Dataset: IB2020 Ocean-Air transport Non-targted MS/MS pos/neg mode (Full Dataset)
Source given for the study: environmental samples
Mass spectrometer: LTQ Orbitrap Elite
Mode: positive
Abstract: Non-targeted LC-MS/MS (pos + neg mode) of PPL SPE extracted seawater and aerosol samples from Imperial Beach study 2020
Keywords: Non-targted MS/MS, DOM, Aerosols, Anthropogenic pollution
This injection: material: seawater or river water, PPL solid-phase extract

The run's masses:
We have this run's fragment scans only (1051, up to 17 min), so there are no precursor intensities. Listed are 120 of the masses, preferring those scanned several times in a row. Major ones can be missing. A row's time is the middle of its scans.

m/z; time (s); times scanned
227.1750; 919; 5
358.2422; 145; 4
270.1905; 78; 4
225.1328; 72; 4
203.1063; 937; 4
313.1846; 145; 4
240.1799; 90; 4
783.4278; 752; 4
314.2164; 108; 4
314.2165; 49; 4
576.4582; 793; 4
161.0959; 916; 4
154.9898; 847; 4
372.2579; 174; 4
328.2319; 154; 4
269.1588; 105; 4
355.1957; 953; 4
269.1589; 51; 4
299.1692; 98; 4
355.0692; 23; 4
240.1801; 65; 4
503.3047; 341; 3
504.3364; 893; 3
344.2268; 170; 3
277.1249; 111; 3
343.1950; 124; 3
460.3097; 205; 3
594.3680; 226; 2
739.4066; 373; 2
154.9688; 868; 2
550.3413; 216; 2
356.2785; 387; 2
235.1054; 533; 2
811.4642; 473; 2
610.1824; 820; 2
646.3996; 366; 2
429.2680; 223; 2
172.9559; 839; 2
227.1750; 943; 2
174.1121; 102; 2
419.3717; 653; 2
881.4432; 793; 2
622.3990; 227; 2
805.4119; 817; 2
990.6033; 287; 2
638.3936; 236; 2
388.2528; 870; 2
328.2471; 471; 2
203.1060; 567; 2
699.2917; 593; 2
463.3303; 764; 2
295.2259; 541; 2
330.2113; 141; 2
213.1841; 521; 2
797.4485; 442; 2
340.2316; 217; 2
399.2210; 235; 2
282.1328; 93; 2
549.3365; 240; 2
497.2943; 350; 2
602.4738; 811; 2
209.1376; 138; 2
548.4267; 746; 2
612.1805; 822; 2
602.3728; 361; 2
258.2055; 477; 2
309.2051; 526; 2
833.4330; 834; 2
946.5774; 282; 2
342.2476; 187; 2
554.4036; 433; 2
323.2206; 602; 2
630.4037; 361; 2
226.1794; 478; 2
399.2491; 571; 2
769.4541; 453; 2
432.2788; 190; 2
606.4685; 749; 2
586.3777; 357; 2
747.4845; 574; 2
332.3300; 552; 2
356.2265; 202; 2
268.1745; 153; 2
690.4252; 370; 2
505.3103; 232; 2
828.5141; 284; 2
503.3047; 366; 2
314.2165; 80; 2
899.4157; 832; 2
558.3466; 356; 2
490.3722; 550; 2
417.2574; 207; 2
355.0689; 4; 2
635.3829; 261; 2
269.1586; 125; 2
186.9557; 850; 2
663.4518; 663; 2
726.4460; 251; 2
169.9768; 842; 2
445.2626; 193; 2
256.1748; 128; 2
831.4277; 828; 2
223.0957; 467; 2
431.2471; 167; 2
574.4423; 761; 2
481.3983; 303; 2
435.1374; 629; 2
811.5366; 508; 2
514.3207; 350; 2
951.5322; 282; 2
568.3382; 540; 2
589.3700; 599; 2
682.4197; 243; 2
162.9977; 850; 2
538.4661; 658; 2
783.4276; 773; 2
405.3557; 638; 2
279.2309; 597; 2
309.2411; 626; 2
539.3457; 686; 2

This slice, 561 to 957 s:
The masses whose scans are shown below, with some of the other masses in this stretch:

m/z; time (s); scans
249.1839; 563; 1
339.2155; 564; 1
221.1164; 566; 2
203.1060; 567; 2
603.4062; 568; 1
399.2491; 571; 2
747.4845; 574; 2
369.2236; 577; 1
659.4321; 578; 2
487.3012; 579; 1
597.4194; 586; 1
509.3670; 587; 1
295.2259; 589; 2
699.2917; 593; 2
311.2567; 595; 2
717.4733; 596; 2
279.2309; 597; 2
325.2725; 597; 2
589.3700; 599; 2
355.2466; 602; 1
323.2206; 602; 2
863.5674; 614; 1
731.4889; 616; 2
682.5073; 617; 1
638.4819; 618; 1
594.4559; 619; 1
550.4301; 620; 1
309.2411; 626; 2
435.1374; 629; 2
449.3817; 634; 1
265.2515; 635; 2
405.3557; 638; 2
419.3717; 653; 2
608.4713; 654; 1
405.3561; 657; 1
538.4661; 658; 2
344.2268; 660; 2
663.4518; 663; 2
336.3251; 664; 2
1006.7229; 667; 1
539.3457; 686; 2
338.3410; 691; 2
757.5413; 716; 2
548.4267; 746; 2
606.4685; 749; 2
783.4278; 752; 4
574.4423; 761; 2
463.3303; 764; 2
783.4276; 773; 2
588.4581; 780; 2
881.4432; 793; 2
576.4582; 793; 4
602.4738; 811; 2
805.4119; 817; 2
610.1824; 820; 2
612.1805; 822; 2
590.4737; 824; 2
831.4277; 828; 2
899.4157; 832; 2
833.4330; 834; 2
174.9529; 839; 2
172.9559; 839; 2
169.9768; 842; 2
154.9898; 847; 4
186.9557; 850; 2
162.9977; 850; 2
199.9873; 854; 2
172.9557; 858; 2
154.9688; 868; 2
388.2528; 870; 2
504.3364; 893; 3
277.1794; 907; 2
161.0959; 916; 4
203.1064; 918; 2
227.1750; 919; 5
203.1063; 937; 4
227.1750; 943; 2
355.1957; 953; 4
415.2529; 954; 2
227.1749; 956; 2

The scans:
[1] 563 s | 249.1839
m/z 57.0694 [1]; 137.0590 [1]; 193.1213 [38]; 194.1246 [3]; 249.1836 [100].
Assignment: [M+H]+ of C16H24O2, probably 3',5'-Bis(tert-butyl)-4'-hydroxyacetophenone, CC(=O)c1cc(C(C)(C)C)c(O)c(C(C)(C)C)c1. (p = 0.86).
Chance of each structure for C16H24O2 [M+H]+: 0.86 3',5'-Bis(tert-butyl)-4'-hydroxyacetophenone, CC(=O)c1cc(C(C)(C)C)c(O)c(C(C)(C)C)c1 | 0.04 1-(3,5-dibutyl-4-hydroxyphenyl)ethanone, CCCCc1cc(C(C)=O)cc(CCCC)c1O | 0.10 something else
Annotated peaks: 193.1213 = C12H17O2+ from *c1cc(C(C)=O)cc(C(C)(C)C)c1O | 249.1836 = precursor

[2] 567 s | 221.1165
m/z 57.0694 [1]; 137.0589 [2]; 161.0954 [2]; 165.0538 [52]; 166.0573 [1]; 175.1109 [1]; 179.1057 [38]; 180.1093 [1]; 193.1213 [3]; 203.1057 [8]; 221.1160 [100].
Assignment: Composition C13H17O3+; not identified further. (p = 1.00).
Annotated peaks: 165.0538 = C9H9O3+ (C4H8 lost) | 179.1057 = C11H15O2+ (C2H2O lost) | 193.1213 = C12H17O2+ (CO lost) | 203.1057 = C13H15O2+ (H2O lost) | 221.1160 = precursor

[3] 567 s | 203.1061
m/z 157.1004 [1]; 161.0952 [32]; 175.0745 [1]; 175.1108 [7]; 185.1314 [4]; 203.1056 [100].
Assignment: Composition C13H15O2+; not identified further. (p = 1.00).
Annotated peaks: 161.0952 = C11H13O+ (C2H2O lost) | 175.1108 = C12H15O+ (CO lost) | 203.1056 = precursor

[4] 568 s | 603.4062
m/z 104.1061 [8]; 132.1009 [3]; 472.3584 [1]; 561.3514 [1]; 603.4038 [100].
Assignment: Best ion formula, uncertain: C30H60NaO10+. This ion alone may not settle the call.

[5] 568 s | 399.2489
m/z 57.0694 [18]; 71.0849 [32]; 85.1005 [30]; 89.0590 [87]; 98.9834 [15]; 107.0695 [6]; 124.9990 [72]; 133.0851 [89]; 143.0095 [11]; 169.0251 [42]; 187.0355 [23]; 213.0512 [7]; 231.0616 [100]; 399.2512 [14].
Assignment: Tentatively 2-[2-(2-dodecoxyethoxy)ethoxy]ethyl dihydrogen phosphate, CCCCCCCCCCCCOCCOCCOCCOP(=O)(O)O or a related isomer (C18H39O7P, [M+H]+). (p = 0.51). Likely class: Organic phosphoric acids and derivatives.
Chance of each structure for C18H39O7P [M+H]+: 0.39 2-[2-(2-dodecoxyethoxy)ethoxy]ethyl dihydrogen phosphate, CCCCCCCCCCCCOCCOCCOCCOP(=O)(O)O | 0.61 something else
Annotated peaks: 57.0694 = C4H9+ | 71.0849 = C5H11+ | 85.1005 = C6H13+ | 89.0590 = C4H9O2+ | 98.9834 = H4O4P+ | 107.0695 = C4H11O3+ | 124.9990 = C2H6O4P+ | 133.0851 = C6H13O3+ | 143.0095 = C2H8O5P+ | 169.0251 = C4H10O5P+ | 187.0355 = C4H12O6P+ | 213.0512 = C6H14O6P+ | 231.0616 = C6H16O7P+ | 399.2512 = precursor

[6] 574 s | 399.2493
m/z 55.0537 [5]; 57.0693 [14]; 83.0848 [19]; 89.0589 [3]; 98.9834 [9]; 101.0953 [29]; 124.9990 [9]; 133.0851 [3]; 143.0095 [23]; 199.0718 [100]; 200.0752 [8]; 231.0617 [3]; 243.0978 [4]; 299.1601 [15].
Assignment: C18H39O7P, seen as [M+H]+. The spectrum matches Tri(butoxyethyl)phosphate, C(CCC)OCCOP(=O)(OCCOCCCC)OCCOCCCC (MSI level 2). No standard was run, so an isomer is possible. Compound class: Organic phosphoric acids and derivatives.
Annotated peaks: 57.0693 = C4H9+ | 83.0848 = C6H11+ | 98.9834 = H4O4P+ | 101.0953 = C6H13O+ | 124.9990 = C2H6O4P+ | 143.0095 = C2H8O5P+ | 199.0718 = C6H16O5P+ | 243.0978 = C8H20O6P+ | 299.1601 = C12H28O6P+

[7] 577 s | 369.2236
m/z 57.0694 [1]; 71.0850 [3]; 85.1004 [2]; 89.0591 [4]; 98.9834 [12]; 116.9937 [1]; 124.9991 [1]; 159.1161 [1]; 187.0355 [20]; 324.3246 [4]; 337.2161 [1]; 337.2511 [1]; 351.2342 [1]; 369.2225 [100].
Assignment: Small ions: 89.0591 C4H9O2+, 85.1004 C6H13+, 71.0850 C5H11+, 57.0694 C4H9+. Possible markers: 89.0591 (polyethylene glycol unit). Tentative formulas, best first: C18H34NaO6+ 0.28. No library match.

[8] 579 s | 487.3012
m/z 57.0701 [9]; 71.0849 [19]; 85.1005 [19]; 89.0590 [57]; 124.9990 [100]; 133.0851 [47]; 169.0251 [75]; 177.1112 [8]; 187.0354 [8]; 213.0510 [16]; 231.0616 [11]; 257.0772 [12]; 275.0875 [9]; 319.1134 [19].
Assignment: Tentatively CCCCCCCCCCCCOCCOCCOCCOCCOCCOP(=O)(O)O or a related isomer (C22H47O9P, [M+H]+). (p = 0.66). Likely class: Organic phosphoric acids and derivatives.
Annotated peaks: 57.0701 = C4H9+ | 71.0849 = C5H11+ | 85.1005 = C6H13+ | 89.0590 = C4H9O2+ | 124.9990 = C2H6O4P+ | 133.0851 = C6H13O3+ | 169.0251 = C4H10O5P+ | 177.1112 = C8H17O4+ | 187.0354 = C4H12O6P+ | 213.0510 = C6H14O6P+ | 231.0616 = C6H16O7P+ | 257.0772 = C8H18O7P+ | 275.0875 = C8H20O8P+ | 319.1134 = C10H24O9P+

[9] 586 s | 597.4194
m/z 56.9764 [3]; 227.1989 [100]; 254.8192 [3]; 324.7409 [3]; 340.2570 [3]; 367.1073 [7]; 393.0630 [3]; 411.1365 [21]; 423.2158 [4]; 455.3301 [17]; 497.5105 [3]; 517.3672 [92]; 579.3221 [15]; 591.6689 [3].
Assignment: Best ion formula, uncertain: C30H61O11+. This scan alone may not settle the call.

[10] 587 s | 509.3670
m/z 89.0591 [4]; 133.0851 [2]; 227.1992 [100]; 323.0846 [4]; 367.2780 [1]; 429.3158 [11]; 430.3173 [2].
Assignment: C26H53O9+; most likely C26H52O9 as [M+H]+. No structure assigned. (p = 0.99).
Chance of each structure for C26H52O9 [M+H]+: 0.46 CCCCCCCCCCCC(=O)OCCOCCOCCOCCOCCOCCOCCO | 0.54 something else
Annotated peaks: 227.1992 = C14H27O2+

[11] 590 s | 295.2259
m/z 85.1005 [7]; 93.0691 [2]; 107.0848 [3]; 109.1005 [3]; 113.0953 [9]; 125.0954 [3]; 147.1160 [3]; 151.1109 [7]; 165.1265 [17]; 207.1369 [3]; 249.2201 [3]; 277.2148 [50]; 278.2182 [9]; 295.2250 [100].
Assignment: Composition C18H31O3+; not identified further. (p = 1.00). Likely class: Fatty Acyls.
Annotated peaks: 85.1005 = C6H13+ | 93.0691 = C7H9+ | 107.0848 = C8H11+ | 109.1005 = C8H13+ | 113.0953 = C7H13O+ | 125.0954 = C8H13O+ | 147.1160 = C11H15+ | 151.1109 = C10H15O+ | 165.1265 = C11H17O+ | 207.1369 = C13H19O2+ (C5H12O lost) | 249.2201 = C17H29O+ (CH2O2 lost) | 277.2148 = C18H29O2+ (H2O lost) | 295.2250 = precursor

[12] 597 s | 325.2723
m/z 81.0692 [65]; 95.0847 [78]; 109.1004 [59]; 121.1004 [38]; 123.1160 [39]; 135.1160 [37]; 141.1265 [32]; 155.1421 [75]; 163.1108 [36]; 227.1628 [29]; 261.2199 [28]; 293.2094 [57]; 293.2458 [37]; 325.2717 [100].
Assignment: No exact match. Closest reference: FA 18:3 ethyl ester ([M+H]+ 307.2632), shifted by +18.0106 (+H2O). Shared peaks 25, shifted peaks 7. That gives C20H37O3+. Treat the relationship as a lead only.
Annotated peaks: 81.0692 = C6H9+ | 95.0847 = C7H11+ | 109.1004 = C8H13+ | 121.1004 = C9H13+ | 123.1160 = C9H15+ | 135.1160 = C10H15+ | 141.1265 = C9H17O+ | 155.1421 = C10H19O+ | 163.1108 = C11H15O+ | 227.1628 = C13H23O3+ (C7H14 lost) | 261.2199 = C18H29O+ | 325.2717 = precursor

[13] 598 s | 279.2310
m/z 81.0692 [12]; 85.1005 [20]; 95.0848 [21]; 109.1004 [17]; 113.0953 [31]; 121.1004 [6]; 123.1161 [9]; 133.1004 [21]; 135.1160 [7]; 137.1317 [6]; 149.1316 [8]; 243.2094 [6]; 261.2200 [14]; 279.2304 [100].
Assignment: Composition C18H31O2+; not identified further. May be an in-source fragment. (p = 1.00).
Annotated peaks: 81.0692 = C6H9+ | 85.1005 = C6H13+ | 95.0848 = C7H11+ | 109.1004 = C8H13+ | 113.0953 = C7H13O+ | 121.1004 = C9H13+ | 123.1161 = C9H15+ | 133.1004 = C10H13+ | 135.1160 = C10H15+ | 137.1317 = C10H17+ | 149.1316 = C11H17+ | 243.2094 = C18H27+ (2 H2O lost) | 261.2200 = C18H29O+ (H2O lost) | 279.2304 = precursor

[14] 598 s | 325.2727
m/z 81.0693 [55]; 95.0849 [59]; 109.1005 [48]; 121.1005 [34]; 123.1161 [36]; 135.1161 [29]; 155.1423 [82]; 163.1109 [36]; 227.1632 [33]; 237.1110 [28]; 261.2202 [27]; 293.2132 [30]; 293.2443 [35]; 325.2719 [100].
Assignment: Level 3: related to FA 18:3 ethyl ester, with +H2O (+18.0106 Da). (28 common, 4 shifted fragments) Ion formula C20H37O3+. Treat the relationship as a lead only.
Annotated peaks: 81.0693 = C6H9+ | 95.0849 = C7H11+ | 109.1005 = C8H13+ | 121.1005 = C9H13+ | 123.1161 = C9H15+ | 135.1161 = C10H15+ | 155.1423 = C10H19O+ | 163.1109 = C11H15O+ | 227.1632 = C13H23O3+ (C7H14 lost) | 261.2202 = C18H29O+ | 325.2719 = precursor

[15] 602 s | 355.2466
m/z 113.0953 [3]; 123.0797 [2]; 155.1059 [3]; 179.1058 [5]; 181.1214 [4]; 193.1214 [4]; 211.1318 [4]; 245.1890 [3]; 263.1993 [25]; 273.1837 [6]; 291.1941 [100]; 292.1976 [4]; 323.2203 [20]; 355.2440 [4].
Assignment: C20H35O5+; most likely C20H34O5 as [M+H]+. No structure assigned. (p = 0.92).
Annotated peaks: 179.1058 = C11H15O2+ | 181.1214 = C11H17O2+ | 193.1214 = C12H17O2+ | 263.1993 = C17H27O2+ (C3H8O3 lost) | 273.1837 = C18H25O2+ | 291.1941 = C18H27O3+ | 323.2203 = C19H31O4+ (CH4O lost) | 355.2440 = precursor

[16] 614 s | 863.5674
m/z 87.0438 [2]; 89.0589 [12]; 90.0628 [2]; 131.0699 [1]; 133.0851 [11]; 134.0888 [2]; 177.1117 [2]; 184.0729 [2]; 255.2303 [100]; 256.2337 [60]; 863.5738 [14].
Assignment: Small ions: 133.0851 C6H13O3+, 89.0589 C4H9O2+. No formula scored well. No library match.

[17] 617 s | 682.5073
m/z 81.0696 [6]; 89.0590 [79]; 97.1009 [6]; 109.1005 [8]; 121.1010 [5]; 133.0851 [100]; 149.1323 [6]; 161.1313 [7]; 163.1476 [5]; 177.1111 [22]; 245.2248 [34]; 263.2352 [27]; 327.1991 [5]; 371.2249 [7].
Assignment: C35H72NO11+; most likely C35H68O11 as [M+NH4]+. No structure assigned. (p = 0.97).
Annotated peaks: 81.0696 = C6H9+ | 89.0590 = C4H9O2+ | 97.1009 = C7H13+ | 109.1005 = C8H13+ | 121.1010 = C9H13+ | 133.0851 = C6H13O3+ | 149.1323 = C11H17+ | 161.1313 = C12H17+ | 163.1476 = C12H19+ | 177.1111 = C8H17O4+ | 245.2248 = C18H29+ | 263.2352 = C18H31O+ | 327.1991 = C14H31O8+ | 371.2249 = C16H35O9+

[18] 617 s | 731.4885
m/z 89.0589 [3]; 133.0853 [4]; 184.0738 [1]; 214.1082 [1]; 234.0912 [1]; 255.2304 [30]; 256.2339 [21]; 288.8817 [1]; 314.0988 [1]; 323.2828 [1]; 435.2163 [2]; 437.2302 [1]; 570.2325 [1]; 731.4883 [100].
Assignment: Small ions: 133.0853 C6H13O3+, 89.0589 C4H9O2+. No formula scored well. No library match.

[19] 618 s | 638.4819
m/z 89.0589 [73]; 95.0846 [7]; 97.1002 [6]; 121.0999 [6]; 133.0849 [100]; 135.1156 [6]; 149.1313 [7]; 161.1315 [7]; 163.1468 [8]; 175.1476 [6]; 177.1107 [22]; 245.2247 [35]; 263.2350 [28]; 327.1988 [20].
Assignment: C33H68NO10+; most likely C33H64O10 as [M+NH4]+. No structure assigned. (p = 0.95).
Annotated peaks: 89.0589 = C4H9O2+ | 95.0846 = C7H11+ | 97.1002 = C7H13+ | 121.0999 = C9H13+ | 133.0849 = C6H13O3+ | 135.1156 = C10H15+ | 149.1313 = C11H17+ | 161.1315 = C12H17+ | 163.1468 = C12H19+ | 175.1476 = C13H19+ | 177.1107 = C8H17O4+ | 245.2247 = C18H29+ | 263.2350 = C18H31O+ | 327.1988 = C14H31O8+

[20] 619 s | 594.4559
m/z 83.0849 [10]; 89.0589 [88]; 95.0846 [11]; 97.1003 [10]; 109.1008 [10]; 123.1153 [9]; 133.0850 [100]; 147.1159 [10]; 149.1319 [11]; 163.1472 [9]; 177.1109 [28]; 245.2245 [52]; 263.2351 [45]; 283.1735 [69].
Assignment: C31H64NO9+; most likely C31H60O9 as [M+NH4]+. No structure assigned. (p = 0.95).
Annotated peaks: 83.0849 = C6H11+ | 95.0846 = C7H11+ | 97.1003 = C7H13+ | 109.1008 = C8H13+ | 123.1153 = C9H15+ | 147.1159 = C11H15+ | 149.1319 = C11H17+ | 163.1472 = C12H19+ | 245.2245 = C18H29+ | 263.2351 = C18H31O+ | 283.1735 = C12H27O7+

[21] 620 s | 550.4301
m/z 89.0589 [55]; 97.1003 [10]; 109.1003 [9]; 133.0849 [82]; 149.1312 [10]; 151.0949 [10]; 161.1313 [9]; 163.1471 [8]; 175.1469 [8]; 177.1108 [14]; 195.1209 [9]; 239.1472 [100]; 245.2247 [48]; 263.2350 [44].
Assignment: C29H60NO8+; most likely C29H56O8 as [M+NH4]+. No structure assigned. (p = 0.98).
Annotated peaks: 97.1003 = C7H13+ | 109.1003 = C8H13+ | 149.1312 = C11H17+ | 151.0949 = C6H15O4+ | 161.1313 = C12H17+ | 163.1471 = C12H19+ | 175.1469 = C13H19+ | 195.1209 = C8H19O5+ | 239.1472 = C10H23O6+ | 245.2247 = C18H29+ | 263.2350 = C18H31O+

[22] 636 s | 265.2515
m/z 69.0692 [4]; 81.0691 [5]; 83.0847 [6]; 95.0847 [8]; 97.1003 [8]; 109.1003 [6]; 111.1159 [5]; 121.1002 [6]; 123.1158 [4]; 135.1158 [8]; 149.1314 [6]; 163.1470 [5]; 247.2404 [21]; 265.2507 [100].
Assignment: Composition C18H33O+; not identified further. (p = 1.00). Likely class: Fatty Acyls.
Annotated peaks: 69.0692 = C5H9+ | 81.0691 = C6H9+ | 83.0847 = C6H11+ | 95.0847 = C7H11+ | 97.1003 = C7H13+ | 109.1003 = C8H13+ | 111.1159 = C8H15+ | 121.1002 = C9H13+ | 123.1158 = C9H15+ | 135.1158 = C10H15+ | 149.1314 = C11H17+ | 163.1470 = C12H19+ | 247.2404 = C18H31+ (H2O lost) | 265.2507 = precursor

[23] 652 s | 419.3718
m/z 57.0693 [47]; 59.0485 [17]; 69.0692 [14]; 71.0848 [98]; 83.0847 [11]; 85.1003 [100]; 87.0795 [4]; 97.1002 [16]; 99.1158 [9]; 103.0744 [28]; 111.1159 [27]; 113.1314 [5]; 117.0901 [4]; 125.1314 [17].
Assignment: C24H51O5+; most likely C24H50O5 as [M+H]+. No structure assigned. (p = 0.93). Likely class: Organooxygen compounds.
Chance of each structure for C24H50O5 [M+H]+: 0.09 CCCCCCCCCCCCOCC(C)OCC(C)OCC(C)OCC(C)O | 0.03 CCCCCCCCCCCCCOCC(C)OCC(C)OCC(C)OCCO (in silico) | 0.88 something else
Annotated peaks: 57.0693 = C4H9+ | 59.0485 = C3H7O+ | 69.0692 = C5H9+ | 71.0848 = C5H11+ | 83.0847 = C6H11+ | 85.1003 = C6H13+ | 87.0795 = C5H11O+ | 97.1002 = C7H13+ | 99.1158 = C7H15+ | 103.0744 = C5H11O2+ | 111.1159 = C8H15+ | 113.1314 = C8H17+ | 117.0901 = C6H13O2+ | 125.1314 = C9H17+

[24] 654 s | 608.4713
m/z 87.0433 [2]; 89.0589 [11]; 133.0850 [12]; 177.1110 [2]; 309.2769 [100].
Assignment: C32H66NO9+; most likely C32H62O9 as [M+NH4]+. No structure assigned. (p = 1.00). Likely class: Fatty Acyls.
Chance of each structure for C32H62O9 [M+NH4]+: 0.21 CCCCCCCCC=CCCCCCCCC(=O)OCCOCCOCCOCCOCCOCCOCCO (in silico) | 0.79 something else
Annotated peaks: 309.2769 = C20H37O2+

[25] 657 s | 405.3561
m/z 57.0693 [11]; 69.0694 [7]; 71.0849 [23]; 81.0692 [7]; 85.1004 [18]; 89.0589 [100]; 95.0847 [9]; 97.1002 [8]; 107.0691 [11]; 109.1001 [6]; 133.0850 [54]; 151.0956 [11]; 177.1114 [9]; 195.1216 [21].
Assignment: C23H49O5+; most likely C23H48O5 as [M+H]+. No structure assigned. (p = 0.96). Likely class: Organooxygen compounds.
Annotated peaks: 57.0693 = C4H9+ | 69.0694 = C5H9+ | 71.0849 = C5H11+ | 81.0692 = C6H9+ | 85.1004 = C6H13+ | 95.0847 = C7H11+ | 97.1002 = C7H13+ | 107.0691 = C4H11O3+ | 109.1001 = C8H13+ | 151.0956 = C6H15O4+ | 195.1216 = C8H19O5+

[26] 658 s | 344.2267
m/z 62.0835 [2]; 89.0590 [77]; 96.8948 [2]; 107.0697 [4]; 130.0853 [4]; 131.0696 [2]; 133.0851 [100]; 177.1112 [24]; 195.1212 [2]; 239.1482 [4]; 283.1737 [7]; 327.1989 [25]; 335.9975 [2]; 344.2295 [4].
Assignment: C14H30O8, seen as [M+NH4]+; assigned to heptaethylene glycol, OCCOCCOCCOCCOCCOCCOCCO. (p = 0.95). Likely class: Organooxygen compounds.
Chance of each structure for C14H30O8 [M+NH4]+: 0.95 heptaethylene glycol, OCCOCCOCCOCCOCCOCCOCCO | 0.05 something else
Annotated peaks: 89.0590 = C4H9O2+ from *CCOCCO | 107.0697 = C4H11O3+ from *OCCOCCO | 133.0851 = C6H13O3+ from *CCOCCOCCO | 177.1112 = C8H17O4+ from *CCOCCOCCOCCO | 239.1482 = C10H23O6+ from *OCCOCCOCCOCCOCCO | 283.1737 = C12H27O7+ from *OCCOCCOCCOCCOCCOCCO | 327.1989 = C14H31O8+ (NH3 lost) | 344.2295 = precursor

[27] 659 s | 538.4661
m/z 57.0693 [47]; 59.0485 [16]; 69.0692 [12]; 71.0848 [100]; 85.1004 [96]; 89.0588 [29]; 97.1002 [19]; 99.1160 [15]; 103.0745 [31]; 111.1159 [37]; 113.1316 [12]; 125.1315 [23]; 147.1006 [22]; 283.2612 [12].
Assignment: C29H64NO7+; most likely C29H60O7 as [M+NH4]+. No structure assigned. (p = 0.91). Likely class: Organooxygen compounds.
Chance of each structure for C29H60O7 [M+NH4]+: 0.25 CCCCCCCCCCCCCOCC(C)OCC(C)OCC(C)OCC(C)OCCOCCO | 0.04 CCCCCCCCCCCCCCOCC(C)OCC(C)OCC(C)OCCOCCOCCO | 0.03 CCCCCCCCCCCCCCCOCC(C)OCC(C)OCCOCCOCCOCCO | 0.68 something else
Annotated peaks: 57.0693 = C4H9+ | 59.0485 = C3H7O+ | 69.0692 = C5H9+ | 71.0848 = C5H11+ | 85.1004 = C6H13+ | 97.1002 = C7H13+ | 99.1160 = C7H15+ | 103.0745 = C5H11O2+ | 111.1159 = C8H15+ | 113.1316 = C8H17+ | 125.1315 = C9H17+ | 147.1006 = C7H15O3+ | 283.2612 = C18H35O2+

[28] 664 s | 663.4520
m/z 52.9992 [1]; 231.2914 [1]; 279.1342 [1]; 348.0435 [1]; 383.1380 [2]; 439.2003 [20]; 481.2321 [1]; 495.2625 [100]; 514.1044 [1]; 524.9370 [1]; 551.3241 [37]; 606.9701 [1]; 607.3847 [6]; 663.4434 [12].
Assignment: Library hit: Tris(2,4-di-tert-butylphenyl)phosphate; C42H63O4P; [M+H]+; CC(C)(C)c1ccc(OP(=O)(Oc2ccc(C(C)(C)C)cc2C(C)(C)C)Oc2ccc(C(C)(C)C)cc2C(C)(C)C)c(C(C)(C)C)c1. Regioisomers cannot be ruled out by MS2. (Organic acids and derivatives > Organic phosphoric acids and derivatives).
Annotated peaks: 383.1380 = C22H24O4P+ | 439.2003 = C26H32O4P+ | 495.2625 = C30H40O4P+ | 551.3241 = C34H48O4P+ | 663.4434 = precursor

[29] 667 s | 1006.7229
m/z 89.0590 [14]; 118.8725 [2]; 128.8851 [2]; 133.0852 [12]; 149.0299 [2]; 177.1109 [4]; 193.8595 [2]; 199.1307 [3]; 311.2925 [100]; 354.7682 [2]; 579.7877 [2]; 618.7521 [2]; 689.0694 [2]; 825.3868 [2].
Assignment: C50H104NO18+; most likely C50H100O18 as [M+NH4]+. No structure assigned. (p = 0.90).
Chance of each structure for C50H100O18 [M+NH4]+: 0.21 CCCCCCCCCCCCCCCCCC(=O)OCCOCCOCCOCCOCCOCCOCCOCCOCCOCCOCCOCCOCCOCCOCCOCCO (in silico) | 0.79 something else
Annotated peaks: 89.0590 = C4H9O2+ | 133.0852 = C6H13O3+ | 177.1109 = C8H17O4+ | 311.2925 = C20H39O2+

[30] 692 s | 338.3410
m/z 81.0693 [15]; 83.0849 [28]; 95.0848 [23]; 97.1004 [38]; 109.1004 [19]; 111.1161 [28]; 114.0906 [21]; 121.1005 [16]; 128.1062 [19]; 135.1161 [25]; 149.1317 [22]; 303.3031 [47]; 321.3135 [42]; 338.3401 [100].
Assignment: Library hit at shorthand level: FA 22:1 amide | C22H43NO | [M+H]+. Double-bond position and branching are not determined. Class: fatty acid amide.
Annotated peaks: 81.0693 = C6H9+ | 83.0849 = C6H11+ | 95.0848 = C7H11+ | 97.1004 = C7H13+ | 109.1004 = C8H13+ | 111.1161 = C8H15+ | 114.0906 = C6H12NO+ | 121.1005 = C9H13+ | 128.1062 = C7H14NO+ | 135.1161 = C10H15+ | 149.1317 = C11H17+ | 303.3031 = C22H39+ (H2O + NH3 lost) | 321.3135 = C22H41O+ (NH3 lost) | 338.3401 = precursor

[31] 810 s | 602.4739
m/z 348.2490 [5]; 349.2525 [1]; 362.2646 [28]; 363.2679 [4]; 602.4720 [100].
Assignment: C35H65NNaO5+; most likely C35H65NO5 as [M+Na]+. No structure assigned. (p = 0.99). Likely class: Carboxylic acids and derivatives.
Chance of each structure for C35H65NO5 [M+Na]+: 0.13 COC(=O)CNC(=O)CC(CCCCCCCCCCCC(C)C)OC(=O)CCC=CCCCCCCCC(C)C | 0.12 2-[9-[(Z)-pentadec-9-enoyl]oxyoctadecanoylamino]acetic acid, CCCCCC=CCCCCCCCC(=O)OC(CCCCCCCCC)CCCCCCCC(=O)NCC(=O)O | 0.07 CC(C)CCCCCCCC=CCCC(=O)OC(CCCCCCCCCCCCC(C)C)CC(=O)NCC(=O)O (in silico) | 0.68 something else
Annotated peaks: 348.2490 = C19H35NNaO3+ | 362.2646 = C20H37NNaO3+ | 602.4720 = precursor

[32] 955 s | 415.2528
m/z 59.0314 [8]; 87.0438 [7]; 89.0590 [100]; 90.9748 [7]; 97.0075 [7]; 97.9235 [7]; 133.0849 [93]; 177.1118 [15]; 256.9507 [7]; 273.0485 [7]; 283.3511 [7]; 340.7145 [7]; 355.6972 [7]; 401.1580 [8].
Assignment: Small ions: 133.0849 C6H13O3+, 89.0590 C4H9O2+, 87.0438 C4H7O2+. Possible markers: 133.0849 (polyethylene glycol unit), 89.0590 (polyethylene glycol unit). Tentative formulas, best first: C18H39O10+ 0.24. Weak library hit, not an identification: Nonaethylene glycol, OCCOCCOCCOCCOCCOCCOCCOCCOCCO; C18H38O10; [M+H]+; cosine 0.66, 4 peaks.

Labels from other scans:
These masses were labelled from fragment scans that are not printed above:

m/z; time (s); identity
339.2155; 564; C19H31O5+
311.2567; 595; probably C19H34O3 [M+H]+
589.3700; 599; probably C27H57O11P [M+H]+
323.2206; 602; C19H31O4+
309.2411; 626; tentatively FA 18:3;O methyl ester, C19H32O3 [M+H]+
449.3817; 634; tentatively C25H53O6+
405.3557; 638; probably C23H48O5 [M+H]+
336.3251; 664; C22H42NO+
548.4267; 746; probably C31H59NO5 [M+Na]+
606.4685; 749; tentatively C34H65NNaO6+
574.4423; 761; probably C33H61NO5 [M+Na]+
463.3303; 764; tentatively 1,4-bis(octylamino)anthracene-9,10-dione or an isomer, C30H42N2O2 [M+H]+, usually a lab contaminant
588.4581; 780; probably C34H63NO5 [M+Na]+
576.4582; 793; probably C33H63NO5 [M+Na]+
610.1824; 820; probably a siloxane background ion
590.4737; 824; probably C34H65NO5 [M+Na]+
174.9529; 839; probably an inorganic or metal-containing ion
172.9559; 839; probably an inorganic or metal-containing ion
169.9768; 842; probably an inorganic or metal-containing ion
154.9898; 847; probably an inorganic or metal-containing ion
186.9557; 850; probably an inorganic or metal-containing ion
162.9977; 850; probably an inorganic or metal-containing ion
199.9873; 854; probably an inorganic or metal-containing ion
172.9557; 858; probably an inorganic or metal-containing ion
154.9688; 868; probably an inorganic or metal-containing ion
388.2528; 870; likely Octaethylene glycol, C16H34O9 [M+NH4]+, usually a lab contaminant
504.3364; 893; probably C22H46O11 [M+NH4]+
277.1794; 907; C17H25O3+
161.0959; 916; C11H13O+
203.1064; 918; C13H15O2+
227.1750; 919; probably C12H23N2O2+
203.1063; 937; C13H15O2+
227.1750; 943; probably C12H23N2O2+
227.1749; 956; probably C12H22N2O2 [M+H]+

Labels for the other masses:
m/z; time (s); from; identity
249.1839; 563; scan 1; likely 3',5'-Bis(tert-butyl)-4'-hydroxyacetophenone, C16H24O2 [M+H]+, usually a lab contaminant
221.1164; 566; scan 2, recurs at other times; C13H17O3+ (perhaps background, or a peak's tail)
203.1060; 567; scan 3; C13H15O2+
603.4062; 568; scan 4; tentatively C30H60NaO10+
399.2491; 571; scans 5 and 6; putatively Tri(butoxyethyl)phosphate, C18H39O7P [M+H]+, usually a lab contaminant
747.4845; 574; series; likely an ethoxylated polymer, one of a series 44.026 Da apart in neutral mass
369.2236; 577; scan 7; unassigned
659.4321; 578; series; likely an ethoxylated polymer, one of a series 44.026 Da apart in neutral mass
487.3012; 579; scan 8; tentatively CCCCCCCCCCCCOCCOCCOCCOCCOCCOP(=O)(O)O or an isomer, C22H47O9P [M+H]+, usually a lab contaminant
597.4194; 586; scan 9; tentatively C30H61O11+
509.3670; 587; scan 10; probably C26H52O9 [M+H]+
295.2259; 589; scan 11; C18H31O3+
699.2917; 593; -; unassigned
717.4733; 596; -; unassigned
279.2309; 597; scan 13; C18H31O2+
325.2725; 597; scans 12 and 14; C20H37O3+
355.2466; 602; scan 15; probably C20H34O5 [M+H]+
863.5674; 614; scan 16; unassigned
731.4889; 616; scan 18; unassigned
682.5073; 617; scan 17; probably C35H68O11 [M+NH4]+
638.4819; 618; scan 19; probably C33H64O10 [M+NH4]+
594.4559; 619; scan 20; probably C31H60O9 [M+NH4]+
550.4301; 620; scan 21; probably C29H56O8 [M+NH4]+
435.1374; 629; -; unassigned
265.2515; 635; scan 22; C18H33O+
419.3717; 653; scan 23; probably C24H50O5 [M+H]+
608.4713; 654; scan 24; probably C32H62O9 [M+NH4]+
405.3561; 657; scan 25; probably C23H48O5 [M+H]+
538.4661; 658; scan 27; probably C29H60O7 [M+NH4]+
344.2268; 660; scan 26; heptaethylene glycol, C14H30O8 [M+NH4]+, usually a lab contaminant
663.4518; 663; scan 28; putatively Tris(2,4-di-tert-butylphenyl)phosphate, C42H63O4P [M+H]+, usually a lab contaminant
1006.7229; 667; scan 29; probably C50H100O18 [M+NH4]+
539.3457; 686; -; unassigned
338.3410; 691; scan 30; putatively FA 22:1 amide, C22H43NO [M+H]+, usually a lab contaminant
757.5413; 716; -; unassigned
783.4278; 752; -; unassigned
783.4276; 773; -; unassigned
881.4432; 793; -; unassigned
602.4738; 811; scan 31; probably C35H65NO5 [M+Na]+
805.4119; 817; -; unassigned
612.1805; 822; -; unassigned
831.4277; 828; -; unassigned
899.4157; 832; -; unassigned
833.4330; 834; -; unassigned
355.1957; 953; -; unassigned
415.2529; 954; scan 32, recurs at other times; unassigned (perhaps background, or a peak's tail)